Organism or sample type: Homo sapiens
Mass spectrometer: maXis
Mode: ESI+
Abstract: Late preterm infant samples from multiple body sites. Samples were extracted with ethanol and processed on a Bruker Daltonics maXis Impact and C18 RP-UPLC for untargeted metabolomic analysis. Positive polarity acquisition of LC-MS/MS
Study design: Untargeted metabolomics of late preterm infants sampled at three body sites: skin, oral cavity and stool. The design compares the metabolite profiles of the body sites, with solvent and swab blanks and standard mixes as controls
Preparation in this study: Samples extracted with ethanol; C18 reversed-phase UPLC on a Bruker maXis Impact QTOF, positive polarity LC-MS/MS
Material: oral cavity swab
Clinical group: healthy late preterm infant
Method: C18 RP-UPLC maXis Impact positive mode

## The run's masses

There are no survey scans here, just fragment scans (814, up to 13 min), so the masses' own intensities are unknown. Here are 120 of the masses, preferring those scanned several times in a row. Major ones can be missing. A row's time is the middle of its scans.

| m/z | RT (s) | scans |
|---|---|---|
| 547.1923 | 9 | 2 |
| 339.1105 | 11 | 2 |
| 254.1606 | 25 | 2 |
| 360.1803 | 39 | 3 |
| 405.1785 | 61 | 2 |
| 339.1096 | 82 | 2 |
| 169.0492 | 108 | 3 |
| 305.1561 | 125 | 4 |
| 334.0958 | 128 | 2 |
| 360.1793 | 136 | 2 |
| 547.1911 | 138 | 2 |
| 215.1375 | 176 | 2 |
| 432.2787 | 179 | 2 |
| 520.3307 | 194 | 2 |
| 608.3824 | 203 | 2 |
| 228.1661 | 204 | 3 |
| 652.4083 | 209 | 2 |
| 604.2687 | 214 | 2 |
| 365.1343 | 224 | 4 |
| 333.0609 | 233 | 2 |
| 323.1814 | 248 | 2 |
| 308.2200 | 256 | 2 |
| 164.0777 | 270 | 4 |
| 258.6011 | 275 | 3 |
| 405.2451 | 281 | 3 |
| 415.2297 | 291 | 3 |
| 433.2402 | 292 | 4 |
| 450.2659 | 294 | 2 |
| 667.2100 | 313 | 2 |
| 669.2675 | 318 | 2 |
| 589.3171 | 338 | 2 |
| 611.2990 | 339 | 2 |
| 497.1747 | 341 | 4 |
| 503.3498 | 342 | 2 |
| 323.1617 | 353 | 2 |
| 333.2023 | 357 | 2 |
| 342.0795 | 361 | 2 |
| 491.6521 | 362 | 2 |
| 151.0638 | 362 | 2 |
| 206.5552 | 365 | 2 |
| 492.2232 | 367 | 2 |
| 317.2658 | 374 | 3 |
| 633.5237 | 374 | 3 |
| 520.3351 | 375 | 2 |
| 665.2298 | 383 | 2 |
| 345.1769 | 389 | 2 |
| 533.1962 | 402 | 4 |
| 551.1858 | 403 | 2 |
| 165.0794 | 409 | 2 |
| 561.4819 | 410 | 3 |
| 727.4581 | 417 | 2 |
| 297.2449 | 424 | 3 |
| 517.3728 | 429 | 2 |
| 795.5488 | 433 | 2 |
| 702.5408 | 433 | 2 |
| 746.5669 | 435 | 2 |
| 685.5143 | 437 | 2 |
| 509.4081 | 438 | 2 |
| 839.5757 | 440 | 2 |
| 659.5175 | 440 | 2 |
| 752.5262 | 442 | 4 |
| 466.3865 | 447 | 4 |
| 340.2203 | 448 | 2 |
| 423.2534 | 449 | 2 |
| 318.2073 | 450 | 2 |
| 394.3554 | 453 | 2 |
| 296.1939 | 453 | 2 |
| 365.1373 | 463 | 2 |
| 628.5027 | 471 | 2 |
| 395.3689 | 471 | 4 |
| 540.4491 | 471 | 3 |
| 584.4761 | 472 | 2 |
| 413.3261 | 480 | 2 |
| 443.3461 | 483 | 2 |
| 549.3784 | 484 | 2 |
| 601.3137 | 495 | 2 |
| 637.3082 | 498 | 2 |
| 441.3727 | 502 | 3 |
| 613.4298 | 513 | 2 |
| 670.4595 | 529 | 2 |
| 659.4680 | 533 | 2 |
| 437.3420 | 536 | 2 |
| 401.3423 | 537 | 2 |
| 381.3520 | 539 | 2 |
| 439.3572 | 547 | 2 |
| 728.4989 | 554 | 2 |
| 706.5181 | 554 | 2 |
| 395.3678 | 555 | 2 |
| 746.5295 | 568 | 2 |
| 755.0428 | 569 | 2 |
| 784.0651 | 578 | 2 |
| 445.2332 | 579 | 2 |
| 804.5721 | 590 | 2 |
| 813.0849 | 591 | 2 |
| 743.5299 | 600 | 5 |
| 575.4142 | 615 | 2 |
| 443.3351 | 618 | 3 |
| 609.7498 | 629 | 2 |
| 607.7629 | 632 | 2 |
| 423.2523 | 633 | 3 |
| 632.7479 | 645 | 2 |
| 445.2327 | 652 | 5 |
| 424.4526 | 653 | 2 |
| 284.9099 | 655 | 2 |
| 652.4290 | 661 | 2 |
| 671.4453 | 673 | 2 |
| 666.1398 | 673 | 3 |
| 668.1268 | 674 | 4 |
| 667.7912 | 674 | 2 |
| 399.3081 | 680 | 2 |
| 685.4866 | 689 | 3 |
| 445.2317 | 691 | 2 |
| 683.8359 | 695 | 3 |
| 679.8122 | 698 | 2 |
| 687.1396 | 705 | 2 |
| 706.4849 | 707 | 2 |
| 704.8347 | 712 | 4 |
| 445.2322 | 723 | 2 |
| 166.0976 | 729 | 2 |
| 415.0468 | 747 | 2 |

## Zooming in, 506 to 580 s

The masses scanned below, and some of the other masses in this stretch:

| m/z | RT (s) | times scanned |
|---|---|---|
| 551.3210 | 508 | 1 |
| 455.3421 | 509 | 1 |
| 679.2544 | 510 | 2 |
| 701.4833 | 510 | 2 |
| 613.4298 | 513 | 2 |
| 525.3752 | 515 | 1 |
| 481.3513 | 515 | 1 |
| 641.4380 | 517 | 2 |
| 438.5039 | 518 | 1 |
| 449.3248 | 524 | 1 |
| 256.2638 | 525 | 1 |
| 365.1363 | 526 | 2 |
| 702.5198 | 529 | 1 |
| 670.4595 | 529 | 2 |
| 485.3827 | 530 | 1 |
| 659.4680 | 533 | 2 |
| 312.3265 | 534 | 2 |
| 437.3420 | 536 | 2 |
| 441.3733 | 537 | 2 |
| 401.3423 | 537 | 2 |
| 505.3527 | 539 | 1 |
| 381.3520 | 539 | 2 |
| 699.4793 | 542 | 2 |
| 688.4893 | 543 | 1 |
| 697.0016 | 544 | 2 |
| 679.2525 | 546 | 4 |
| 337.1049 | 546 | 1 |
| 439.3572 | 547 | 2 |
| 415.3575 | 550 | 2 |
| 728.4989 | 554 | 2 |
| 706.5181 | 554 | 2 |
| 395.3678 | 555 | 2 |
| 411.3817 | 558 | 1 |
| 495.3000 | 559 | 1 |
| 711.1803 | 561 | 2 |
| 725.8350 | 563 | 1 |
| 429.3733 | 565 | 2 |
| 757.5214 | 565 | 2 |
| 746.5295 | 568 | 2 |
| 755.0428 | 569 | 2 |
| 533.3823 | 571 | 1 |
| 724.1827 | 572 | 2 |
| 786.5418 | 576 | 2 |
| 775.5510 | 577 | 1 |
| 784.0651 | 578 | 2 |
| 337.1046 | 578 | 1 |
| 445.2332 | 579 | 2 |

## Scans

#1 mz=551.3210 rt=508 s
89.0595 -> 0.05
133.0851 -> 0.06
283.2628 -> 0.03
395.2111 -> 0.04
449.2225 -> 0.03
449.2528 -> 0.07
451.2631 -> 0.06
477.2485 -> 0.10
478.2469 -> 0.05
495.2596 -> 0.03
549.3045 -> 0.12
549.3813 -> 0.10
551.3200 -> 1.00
C28H48NaO9+; most likely C28H48O9 as [M+Na]+. No structure assigned. This ion alone may not settle the call. Confidence 0.72.
Peak assignments:
  m/z 551.3200 precursor
  m/z 495.2596 C24H40NaO9+ (C4H8 lost)
  m/z 477.2485 C24H38NaO8+ (C4H10O lost)
  m/z 283.2628 C18H35O2+
  m/z 133.0851 C6H13O3+
  m/z 89.0595 C4H9O2+

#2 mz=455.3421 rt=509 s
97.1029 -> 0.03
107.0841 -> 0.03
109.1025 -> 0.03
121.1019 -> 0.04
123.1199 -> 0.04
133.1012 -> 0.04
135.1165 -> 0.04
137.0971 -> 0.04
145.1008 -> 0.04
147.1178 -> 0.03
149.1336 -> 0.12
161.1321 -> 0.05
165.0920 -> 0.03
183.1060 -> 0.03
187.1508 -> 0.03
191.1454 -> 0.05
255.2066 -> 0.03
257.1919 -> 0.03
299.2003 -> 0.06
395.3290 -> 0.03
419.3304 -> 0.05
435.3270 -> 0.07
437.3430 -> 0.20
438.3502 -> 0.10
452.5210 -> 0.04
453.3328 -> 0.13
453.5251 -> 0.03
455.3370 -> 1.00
Fragments with one fitting formula: 149.1336 C11H17+, 121.1019 C9H13+, 109.1025 C8H13+.

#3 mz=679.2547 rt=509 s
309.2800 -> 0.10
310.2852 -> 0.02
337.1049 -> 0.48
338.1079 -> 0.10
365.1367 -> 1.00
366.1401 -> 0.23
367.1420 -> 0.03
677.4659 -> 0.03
Ranked ion formulas (unconfirmed): C40H39O10+ 0.14.

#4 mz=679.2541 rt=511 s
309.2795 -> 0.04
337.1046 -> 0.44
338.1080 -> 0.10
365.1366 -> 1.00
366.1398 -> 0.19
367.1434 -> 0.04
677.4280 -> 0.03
Ranked ion formulas (unconfirmed): C40H39O10+ 0.20.

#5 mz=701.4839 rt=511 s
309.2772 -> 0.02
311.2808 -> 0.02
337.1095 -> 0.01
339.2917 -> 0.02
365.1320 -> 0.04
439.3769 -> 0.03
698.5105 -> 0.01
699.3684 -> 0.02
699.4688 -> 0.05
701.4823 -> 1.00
Ion formula probably C36H70NaO11+. This scan alone may not settle the call.

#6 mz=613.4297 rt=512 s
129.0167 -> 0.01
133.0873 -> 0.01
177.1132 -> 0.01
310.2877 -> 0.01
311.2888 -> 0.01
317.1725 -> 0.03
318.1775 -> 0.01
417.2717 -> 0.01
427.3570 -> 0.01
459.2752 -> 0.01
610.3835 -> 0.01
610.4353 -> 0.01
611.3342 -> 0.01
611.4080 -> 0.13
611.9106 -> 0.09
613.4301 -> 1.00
Ion formula probably C32H62NaO9+. This ion alone may not settle the call.

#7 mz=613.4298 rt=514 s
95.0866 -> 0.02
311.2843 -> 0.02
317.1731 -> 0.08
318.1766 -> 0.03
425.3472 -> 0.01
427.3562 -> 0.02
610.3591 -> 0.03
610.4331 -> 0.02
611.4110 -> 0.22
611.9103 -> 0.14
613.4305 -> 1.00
Ion formula C32H62NaO9+; adduct and structure open. This ion alone may not settle the call.

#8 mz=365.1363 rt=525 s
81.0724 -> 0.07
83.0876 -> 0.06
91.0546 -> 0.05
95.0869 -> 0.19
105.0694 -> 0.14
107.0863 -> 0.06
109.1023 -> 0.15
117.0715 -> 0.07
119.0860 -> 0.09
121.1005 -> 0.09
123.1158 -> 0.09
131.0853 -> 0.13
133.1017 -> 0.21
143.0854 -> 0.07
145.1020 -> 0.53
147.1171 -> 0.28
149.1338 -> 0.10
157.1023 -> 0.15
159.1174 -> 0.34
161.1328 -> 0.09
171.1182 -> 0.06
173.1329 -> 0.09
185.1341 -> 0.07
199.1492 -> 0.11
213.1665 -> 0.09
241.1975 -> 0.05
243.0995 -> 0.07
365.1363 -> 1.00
Ion formula probably C22H21O5+. Confidence 0.64.
Peak assignments:
  m/z 365.1363 precursor
  m/z 243.0995 C15H15O3+
  m/z 185.1341 C14H17+
  m/z 171.1182 C13H15+
  m/z 159.1174 C12H15+
  m/z 157.1023 C12H13+
  m/z 147.1171 C11H15+
  m/z 145.1020 C11H13+
  m/z 143.0854 C11H11+
  m/z 133.1017 C10H13+
  m/z 131.0853 C10H11+
  m/z 121.1005 C9H13+
  m/z 119.0860 C9H11+
  m/z 117.0715 C9H9+
  m/z 109.1023 C8H13+
  m/z 107.0863 C8H11+
  m/z 105.0694 C8H9+
  m/z 95.0869 C7H11+
  m/z 91.0546 C7H7+

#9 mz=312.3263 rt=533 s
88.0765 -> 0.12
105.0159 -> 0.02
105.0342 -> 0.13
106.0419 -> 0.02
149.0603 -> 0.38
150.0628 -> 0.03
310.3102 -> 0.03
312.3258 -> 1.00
Ion formula C20H42NO+; adduct and structure open. This scan alone may not settle the call.

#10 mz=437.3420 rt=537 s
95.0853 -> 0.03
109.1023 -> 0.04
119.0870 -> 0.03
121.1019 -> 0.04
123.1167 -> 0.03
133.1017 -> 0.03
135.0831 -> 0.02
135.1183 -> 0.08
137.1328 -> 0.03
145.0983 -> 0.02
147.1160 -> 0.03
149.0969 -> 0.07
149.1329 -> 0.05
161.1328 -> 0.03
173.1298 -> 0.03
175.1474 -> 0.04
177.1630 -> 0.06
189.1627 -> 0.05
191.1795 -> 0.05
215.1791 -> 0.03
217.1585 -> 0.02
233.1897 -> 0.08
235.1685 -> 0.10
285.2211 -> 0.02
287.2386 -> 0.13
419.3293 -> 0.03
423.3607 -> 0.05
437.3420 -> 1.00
C30H45O2+; most likely C30H44O2 as [M+H]+. No structure assigned. This scan alone may not settle the call. Confidence 0.70.
Ranked candidates for C30H44O2 [M+H]+:
  CC1CCC2(C)CCC3(C)C(=CC(=O)C4C5(C)C=CC(=O)C(C)(C)C5CCC43C)C2C1C (in silico) (0.10)
  CC1(C)CCC2(C)CCC3(C)C(=CC(=O)C4C5(C)C=CC(=O)C(C)(C)C5CCC43C)C2C1 (in silico) (0.09)
  none of these (0.81)
Peak assignments:
  m/z 437.3420 precursor
  m/z 419.3293 C30H43O+ (H2O lost)
  m/z 287.2386 C20H31O+
  m/z 285.2211 C20H29O+
  m/z 235.1685 C15H23O2+
  m/z 233.1897 C16H25O+
  m/z 217.1585 C15H21O+
  m/z 215.1791 C16H23+
  m/z 191.1795 C14H23+
  m/z 189.1627 C14H21+
  m/z 177.1630 C13H21+
  m/z 175.1474 C13H19+
  m/z 161.1328 C12H17+
  m/z 149.1329 C11H17+
  m/z 149.0969 C10H13O+
  m/z 147.1160 C11H15+
  m/z 137.1328 C10H17+
  m/z 135.1183 C10H15+
  m/z 133.1017 C10H13+
  m/z 123.1167 C9H15+
  m/z 121.1019 C9H13+
  m/z 119.0870 C9H11+
  m/z 109.1023 C8H13+
  m/z 95.0853 C7H11+

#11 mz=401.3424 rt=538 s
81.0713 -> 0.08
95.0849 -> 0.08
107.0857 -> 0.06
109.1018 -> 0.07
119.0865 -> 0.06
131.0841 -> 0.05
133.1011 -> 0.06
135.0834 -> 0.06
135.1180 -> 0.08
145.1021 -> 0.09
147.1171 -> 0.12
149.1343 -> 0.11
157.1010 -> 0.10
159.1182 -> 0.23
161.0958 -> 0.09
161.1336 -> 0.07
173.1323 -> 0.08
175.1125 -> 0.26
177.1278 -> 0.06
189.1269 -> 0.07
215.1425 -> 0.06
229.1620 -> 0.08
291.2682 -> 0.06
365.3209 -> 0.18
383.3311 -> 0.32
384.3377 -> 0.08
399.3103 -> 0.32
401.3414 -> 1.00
C27H45O2+; most likely C27H44O2 as [M+H]+. No structure assigned. Confidence 0.91. Likely class: Steroids and steroid derivatives. This scan alone may not settle the call.
Ranked candidates for C27H44O2 [M+H]+:
  7-Oxocholesterol, CC(C)CCCC(C)C1CCC2C3C(=O)C=C4CC(O)CCC4(C)C3CCC12C (0.45)
  CC(C)CCCC(C)C1CCC2C3C(=O)CC4CCC=C(O)C4(C)C3CCC12C (0.10)
  CC(C)CCCC(C)C1CCC2C3CC=C4CC(O)CCC4(C)C3C(=O)CC12C (0.05)
  alfacalcidol, C=C1C(=CC=C2CCCC3(C)C2CCC3C(C)CCCC(C)C)CC(O)CC1O (0.05)
  none of these (0.35)
Peak assignments:
  m/z 401.3414 precursor
  m/z 383.3311 C27H43O+ (H2O lost)
  m/z 365.3209 C27H41+ (2 H2O lost)
  m/z 291.2682 C20H35O+
  m/z 215.1425 C15H19O+
  m/z 189.1269 C13H17O+
  m/z 177.1278 C12H17O+
  m/z 175.1125 C12H15O+
  m/z 173.1323 C13H17+
  m/z 161.1336 C12H17+
  m/z 161.0958 C11H13O+
  m/z 159.1182 C12H15+
  m/z 157.1010 C12H13+
  m/z 147.1171 C11H15+
  m/z 145.1021 C11H13+
  m/z 135.1180 C10H15+
  m/z 133.1011 C10H13+
  m/z 131.0841 C10H11+
  m/z 119.0865 C9H11+
  m/z 109.1018 C8H13+
  m/z 107.0857 C8H11+
  m/z 95.0849 C7H11+
  m/z 81.0713 C6H9+

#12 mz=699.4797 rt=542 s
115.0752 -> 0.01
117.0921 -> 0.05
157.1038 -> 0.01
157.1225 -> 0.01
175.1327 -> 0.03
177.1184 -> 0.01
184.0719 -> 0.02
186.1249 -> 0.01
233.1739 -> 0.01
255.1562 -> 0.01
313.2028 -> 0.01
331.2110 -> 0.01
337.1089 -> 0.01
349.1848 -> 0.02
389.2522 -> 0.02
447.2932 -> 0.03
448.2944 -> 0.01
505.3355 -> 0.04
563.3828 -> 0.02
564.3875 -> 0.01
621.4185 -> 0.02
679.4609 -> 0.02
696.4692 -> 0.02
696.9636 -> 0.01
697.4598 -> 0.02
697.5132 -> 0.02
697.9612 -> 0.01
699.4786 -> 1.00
Ion formula probably C38H69NO8P+. The selected precursor is its M+1 isotope peak.

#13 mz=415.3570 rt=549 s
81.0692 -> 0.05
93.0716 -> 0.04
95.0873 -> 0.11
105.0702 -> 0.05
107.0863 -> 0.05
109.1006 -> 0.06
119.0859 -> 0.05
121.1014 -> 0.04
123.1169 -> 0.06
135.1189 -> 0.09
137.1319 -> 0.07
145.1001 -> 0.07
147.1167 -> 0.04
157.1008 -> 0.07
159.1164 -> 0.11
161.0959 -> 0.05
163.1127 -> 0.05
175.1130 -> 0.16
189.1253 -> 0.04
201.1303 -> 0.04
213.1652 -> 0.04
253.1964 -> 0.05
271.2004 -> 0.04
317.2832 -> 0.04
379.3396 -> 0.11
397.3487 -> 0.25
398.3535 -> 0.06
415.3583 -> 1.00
C28H47O2+; most likely C28H46O2 as [M+H]+. No structure assigned. This scan alone may not settle the call. Confidence 0.77.
Ranked candidates for C28H46O2 [M+H]+:
  CC(C)C(C)CCC(C)C1CCC2C3C(C=O)=C4CC(O)CCC4(C)C3CCC12C (0.16)
  CCC(CCCC1CCC2C3C(=O)C=C4CC(O)CCC4(C)C3CCC12C)C(C)C (0.09)
  CC(CCCC(C)(C)C)C1CCC2C3C(=O)C=C4CC(O)CCC4(C)C3CCC12C (0.07)
  7-Ketocampesterol, CC(C)C(C)CCC(C)C1CCC2C3C(=O)C=C4CC(O)CCC4(C)C3CCC12C (0.06)
  C=C1C(O)CC(=CC=C2CCCC3(C)C2CCC3C(C)CCCC(C)(C)C)CC1O (0.04)
  none of these (0.58)
Peak assignments:
  m/z 415.3583 precursor
  m/z 397.3487 C28H45O+ (H2O lost)
  m/z 379.3396 C28H43+ (2 H2O lost)
  m/z 317.2832 C22H37O+ (C6H10O lost)
  m/z 213.1652 C16H21+
  m/z 189.1253 C13H17O+
  m/z 175.1130 C12H15O+
  m/z 163.1127 C11H15O+
  m/z 161.0959 C11H13O+
  m/z 159.1164 C12H15+
  m/z 157.1008 C12H13+
  m/z 147.1167 C11H15+
  m/z 145.1001 C11H13+
  m/z 137.1319 C10H17+
  m/z 123.1169 C9H15+
  m/z 121.1014 C9H13+
  m/z 119.0859 C9H11+
  m/z 109.1006 C8H13+
  m/z 107.0863 C8H11+
  m/z 105.0702 C8H9+
  m/z 93.0716 C7H9+
  m/z 81.0692 C6H9+

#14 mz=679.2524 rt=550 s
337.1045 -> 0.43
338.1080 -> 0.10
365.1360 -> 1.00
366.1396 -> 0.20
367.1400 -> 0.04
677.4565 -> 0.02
Ranked ion formulas (unconfirmed): C40H39O10+ 0.14.

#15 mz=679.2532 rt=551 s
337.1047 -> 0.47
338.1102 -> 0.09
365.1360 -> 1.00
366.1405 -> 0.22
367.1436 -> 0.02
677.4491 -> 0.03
Ranked ion formulas (unconfirmed): C40H39O10+ 0.14.

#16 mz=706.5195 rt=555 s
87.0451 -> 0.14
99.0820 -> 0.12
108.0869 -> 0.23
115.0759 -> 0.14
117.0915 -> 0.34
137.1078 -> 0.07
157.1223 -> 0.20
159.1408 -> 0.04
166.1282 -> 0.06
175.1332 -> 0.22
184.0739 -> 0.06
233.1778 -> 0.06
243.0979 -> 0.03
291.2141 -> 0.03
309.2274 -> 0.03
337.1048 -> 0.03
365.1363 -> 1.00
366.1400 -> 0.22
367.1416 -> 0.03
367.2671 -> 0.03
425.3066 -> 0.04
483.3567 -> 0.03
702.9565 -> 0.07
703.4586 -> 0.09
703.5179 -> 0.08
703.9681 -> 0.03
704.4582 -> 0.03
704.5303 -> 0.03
Fragments with one fitting formula: 137.1078 C8H13N2+, 99.0820 C6H11O+, 87.0451 C4H7O2+.

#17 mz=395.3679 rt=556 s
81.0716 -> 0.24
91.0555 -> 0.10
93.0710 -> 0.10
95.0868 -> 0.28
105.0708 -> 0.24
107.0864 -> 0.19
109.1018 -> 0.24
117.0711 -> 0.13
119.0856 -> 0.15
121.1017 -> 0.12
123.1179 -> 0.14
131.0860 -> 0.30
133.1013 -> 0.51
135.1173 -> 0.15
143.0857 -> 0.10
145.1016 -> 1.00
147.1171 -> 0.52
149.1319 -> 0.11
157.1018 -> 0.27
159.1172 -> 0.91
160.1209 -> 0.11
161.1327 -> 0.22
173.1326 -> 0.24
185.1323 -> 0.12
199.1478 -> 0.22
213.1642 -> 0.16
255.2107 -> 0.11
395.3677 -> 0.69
Ion formula probably C29H47+. Confidence 0.88.
Ranked candidates:
  Ikshusterol, CCC(CCC(C)C1CCC2C3C(O)C=C4CC(O)CCC4(C)C3CCC12C)C(C)C as [M+H-2H2O]+ (0.19)
  Stigmast-4-ene-3,6-diol, CCC(CCC(C)C1CCC2C3CC(O)C4=CC(O)CCC4(C)C3CCC12C)C(C)C as [M+H-2H2O]+ (0.04)
  CCC(CCC(C)C1CCC2C3C=CC4=CC=CCC4(C)C3CCC12C)C(C)C as [M+H]+ (0.04)
  none of these (0.73)
Peak assignments:
  m/z 395.3677 precursor
  m/z 255.2107 C19H27+
  m/z 213.1642 C16H21+
  m/z 199.1478 C15H19+
  m/z 185.1323 C14H17+
  m/z 173.1326 C13H17+
  m/z 161.1327 C12H17+
  m/z 159.1172 C12H15+
  m/z 157.1018 C12H13+
  m/z 149.1319 C11H17+
  m/z 147.1171 C11H15+
  m/z 145.1016 C11H13+
  m/z 143.0857 C11H11+
  m/z 135.1173 C10H15+
  m/z 133.1013 C10H13+
  m/z 131.0860 C10H11+
  m/z 123.1179 C9H15+
  m/z 121.1017 C9H13+
  m/z 119.0856 C9H11+
  m/z 117.0711 C9H9+
  m/z 109.1018 C8H13+
  m/z 107.0864 C8H11+
  m/z 105.0708 C8H9+
  m/z 95.0868 C7H11+
  m/z 93.0710 C7H9+
  m/z 91.0555 C7H7+
  m/z 81.0716 C6H9+

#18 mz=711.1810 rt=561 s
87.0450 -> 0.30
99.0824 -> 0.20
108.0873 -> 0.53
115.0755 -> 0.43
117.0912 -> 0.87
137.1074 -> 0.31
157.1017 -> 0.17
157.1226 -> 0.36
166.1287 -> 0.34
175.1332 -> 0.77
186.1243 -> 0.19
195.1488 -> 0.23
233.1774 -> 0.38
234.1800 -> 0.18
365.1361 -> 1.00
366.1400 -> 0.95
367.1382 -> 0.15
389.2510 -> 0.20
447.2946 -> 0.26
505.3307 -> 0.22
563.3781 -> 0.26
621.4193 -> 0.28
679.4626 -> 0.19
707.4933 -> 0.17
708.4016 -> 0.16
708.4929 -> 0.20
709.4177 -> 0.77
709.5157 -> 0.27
Fragments with one fitting formula: 87.0450 C4H7O2+.

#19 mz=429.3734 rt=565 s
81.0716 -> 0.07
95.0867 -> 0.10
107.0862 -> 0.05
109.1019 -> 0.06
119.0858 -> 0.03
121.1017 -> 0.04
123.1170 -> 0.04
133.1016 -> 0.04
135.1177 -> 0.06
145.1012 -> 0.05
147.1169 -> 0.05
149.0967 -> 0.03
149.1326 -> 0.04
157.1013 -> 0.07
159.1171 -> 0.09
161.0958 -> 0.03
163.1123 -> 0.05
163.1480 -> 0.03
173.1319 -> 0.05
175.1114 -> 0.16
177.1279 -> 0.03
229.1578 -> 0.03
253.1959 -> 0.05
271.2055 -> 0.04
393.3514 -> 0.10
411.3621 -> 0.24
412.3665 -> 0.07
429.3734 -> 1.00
[M+H]+ of C29H48O2; a weak lead is CCC(CCC(C)C1CCC2C3C(=O)C=C4CC(O)CCC4(C)C3CCC12C)C(C)C or something close to it. Confidence 0.51.
Ranked candidates for C29H48O2 [M+H]+:
  CCC(CCC(C)C1CCC2C3C(=O)C=C4CC(O)CCC4(C)C3CCC12C)C(C)C (0.24)
  6alpha-hydroxystigmast-4-en-3-one, CCC(CCC(C)C1CCC2C3CC(O)C4=CC(=O)CCC4(C)C3CCC12C)C(C)C (0.10)
  CCC(CCC(C)C1CCC2C3C(C=O)=C4CC(O)CCC4(C)C3CCC12C)C(C)C (0.05)
  none of these (0.61)
Peak assignments:
  m/z 429.3734 precursor
  m/z 411.3621 C29H47O+ (H2O lost)
  m/z 393.3514 C29H45+ (2 H2O lost)
  m/z 271.2055 C19H27O+
  m/z 229.1578 C16H21O+
  m/z 177.1279 C12H17O+
  m/z 175.1114 C12H15O+
  m/z 173.1319 C13H17+
  m/z 163.1480 C12H19+
  m/z 163.1123 C11H15O+
  m/z 161.0958 C11H13O+
  m/z 159.1171 C12H15+
  m/z 157.1013 C12H13+
  m/z 149.1326 C11H17+
  m/z 149.0967 C10H13O+
  m/z 147.1169 C11H15+
  m/z 145.1012 C11H13+
  m/z 135.1177 C10H15+
  m/z 133.1016 C10H13+
  m/z 123.1170 C9H15+
  m/z 121.1017 C9H13+
  m/z 119.0858 C9H11+
  m/z 109.1019 C8H13+
  m/z 107.0862 C8H11+
  m/z 95.0867 C7H11+
  m/z 81.0716 C6H9+

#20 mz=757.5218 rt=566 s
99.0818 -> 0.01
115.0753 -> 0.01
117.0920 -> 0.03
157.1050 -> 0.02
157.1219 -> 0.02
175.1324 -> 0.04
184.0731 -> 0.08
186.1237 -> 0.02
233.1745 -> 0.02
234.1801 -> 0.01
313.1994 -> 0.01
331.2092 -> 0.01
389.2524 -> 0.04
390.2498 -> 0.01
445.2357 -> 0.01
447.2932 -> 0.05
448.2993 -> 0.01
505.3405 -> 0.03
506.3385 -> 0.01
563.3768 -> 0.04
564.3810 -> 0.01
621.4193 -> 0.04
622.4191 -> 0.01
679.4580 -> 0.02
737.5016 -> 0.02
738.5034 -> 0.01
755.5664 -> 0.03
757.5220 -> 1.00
Ion formula probably C42H75N2NaO6P+. This ion alone may not settle the call. Confidence 0.85.
Peak assignments:
  m/z 757.5220 precursor
  m/z 186.1237 C11H17NNa+
  m/z 175.1324 C9H19O3+
  m/z 157.1219 C9H17O2+
  m/z 117.0920 C6H13O2+
  m/z 115.0753 C6H11O2+
  m/z 99.0818 C6H11O+

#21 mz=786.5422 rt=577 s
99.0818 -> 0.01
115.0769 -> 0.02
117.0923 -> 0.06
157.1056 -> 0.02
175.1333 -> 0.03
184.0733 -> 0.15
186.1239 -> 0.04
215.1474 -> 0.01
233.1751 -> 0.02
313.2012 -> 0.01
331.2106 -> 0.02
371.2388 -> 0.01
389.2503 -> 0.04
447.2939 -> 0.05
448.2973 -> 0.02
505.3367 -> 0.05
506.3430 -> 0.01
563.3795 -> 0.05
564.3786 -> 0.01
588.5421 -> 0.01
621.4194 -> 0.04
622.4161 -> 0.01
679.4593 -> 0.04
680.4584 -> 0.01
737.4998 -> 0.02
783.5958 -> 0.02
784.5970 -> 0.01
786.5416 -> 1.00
Ion formula probably C44H78NNaO7P+. This ion alone may not settle the call. Confidence 0.80.
Peak assignments:
  m/z 786.5416 precursor
  m/z 233.1751 C12H25O4+
  m/z 186.1239 C11H17NNa+
  m/z 175.1333 C9H19O3+
  m/z 117.0923 C6H13O2+
  m/z 115.0769 C6H11O2+
  m/z 99.0818 C6H11O+

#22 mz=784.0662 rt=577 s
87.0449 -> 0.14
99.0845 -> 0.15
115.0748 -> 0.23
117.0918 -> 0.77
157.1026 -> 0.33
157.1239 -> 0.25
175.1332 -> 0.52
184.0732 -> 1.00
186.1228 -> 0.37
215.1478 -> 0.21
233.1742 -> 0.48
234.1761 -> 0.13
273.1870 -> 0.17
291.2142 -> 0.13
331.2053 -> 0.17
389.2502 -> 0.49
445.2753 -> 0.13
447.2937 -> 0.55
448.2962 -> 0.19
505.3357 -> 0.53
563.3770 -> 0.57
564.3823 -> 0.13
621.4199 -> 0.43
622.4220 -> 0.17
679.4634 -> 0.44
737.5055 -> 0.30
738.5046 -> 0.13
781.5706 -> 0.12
Fragments with one fitting formula: 157.1239 C9H17O2+, 87.0449 C4H7O2+.

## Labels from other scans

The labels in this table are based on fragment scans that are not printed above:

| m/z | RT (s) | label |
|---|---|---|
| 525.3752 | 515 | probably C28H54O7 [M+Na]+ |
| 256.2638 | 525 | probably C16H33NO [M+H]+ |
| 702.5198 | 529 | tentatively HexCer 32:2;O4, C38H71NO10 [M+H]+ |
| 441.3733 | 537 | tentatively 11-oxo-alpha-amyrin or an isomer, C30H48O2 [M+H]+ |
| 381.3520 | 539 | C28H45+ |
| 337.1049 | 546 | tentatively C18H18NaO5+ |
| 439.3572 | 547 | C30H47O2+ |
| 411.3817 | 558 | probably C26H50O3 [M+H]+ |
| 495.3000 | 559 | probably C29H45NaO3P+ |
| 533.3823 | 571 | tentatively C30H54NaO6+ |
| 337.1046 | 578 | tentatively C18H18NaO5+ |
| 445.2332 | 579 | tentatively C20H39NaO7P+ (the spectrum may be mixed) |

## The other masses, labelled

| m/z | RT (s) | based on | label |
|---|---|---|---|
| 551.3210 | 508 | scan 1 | probably C28H48O9 [M+Na]+ |
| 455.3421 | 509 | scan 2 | unassigned |
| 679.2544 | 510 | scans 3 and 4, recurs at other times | unassigned (perhaps background, or a peak's tail) |
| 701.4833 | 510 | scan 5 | tentatively C36H70NaO11+ |
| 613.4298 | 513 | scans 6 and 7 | tentatively C32H62NaO9+ |
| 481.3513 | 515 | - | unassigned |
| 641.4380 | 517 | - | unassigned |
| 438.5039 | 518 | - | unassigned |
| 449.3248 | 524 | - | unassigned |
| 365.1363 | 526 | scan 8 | tentatively C22H21O5+ |
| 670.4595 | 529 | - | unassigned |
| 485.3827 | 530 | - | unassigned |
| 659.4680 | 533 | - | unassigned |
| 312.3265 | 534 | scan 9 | probably C20H42NO+ |
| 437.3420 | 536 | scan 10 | probably C30H44O2 [M+H]+ |
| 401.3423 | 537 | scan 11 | probably C27H44O2 [M+H]+ |
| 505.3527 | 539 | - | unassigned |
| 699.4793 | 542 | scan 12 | perhaps an isotope peak of C38H69NO8P+ |
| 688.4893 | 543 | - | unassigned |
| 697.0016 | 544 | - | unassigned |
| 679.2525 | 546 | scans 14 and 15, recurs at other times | unassigned (perhaps background, or a peak's tail) |
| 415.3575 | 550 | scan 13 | probably C28H46O2 [M+H]+ |
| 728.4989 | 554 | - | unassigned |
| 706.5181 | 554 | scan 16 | unassigned |
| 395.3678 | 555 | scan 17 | tentatively C29H47+ |
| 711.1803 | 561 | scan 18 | unassigned |
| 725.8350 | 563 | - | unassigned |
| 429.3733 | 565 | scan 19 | tentatively CCC(CCC(C)C1CCC2C3C(=O)C=C4CC(O)CCC4(C)C3CCC12C)C(C)C or an isomer, C29H48O2 [M+H]+ |
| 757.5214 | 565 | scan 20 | tentatively C42H75N2NaO6P+ |
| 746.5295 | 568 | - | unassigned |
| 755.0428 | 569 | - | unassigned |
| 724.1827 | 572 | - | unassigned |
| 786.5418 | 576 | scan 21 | tentatively C44H78NNaO7P+ |
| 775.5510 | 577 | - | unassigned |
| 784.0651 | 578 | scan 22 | unassigned |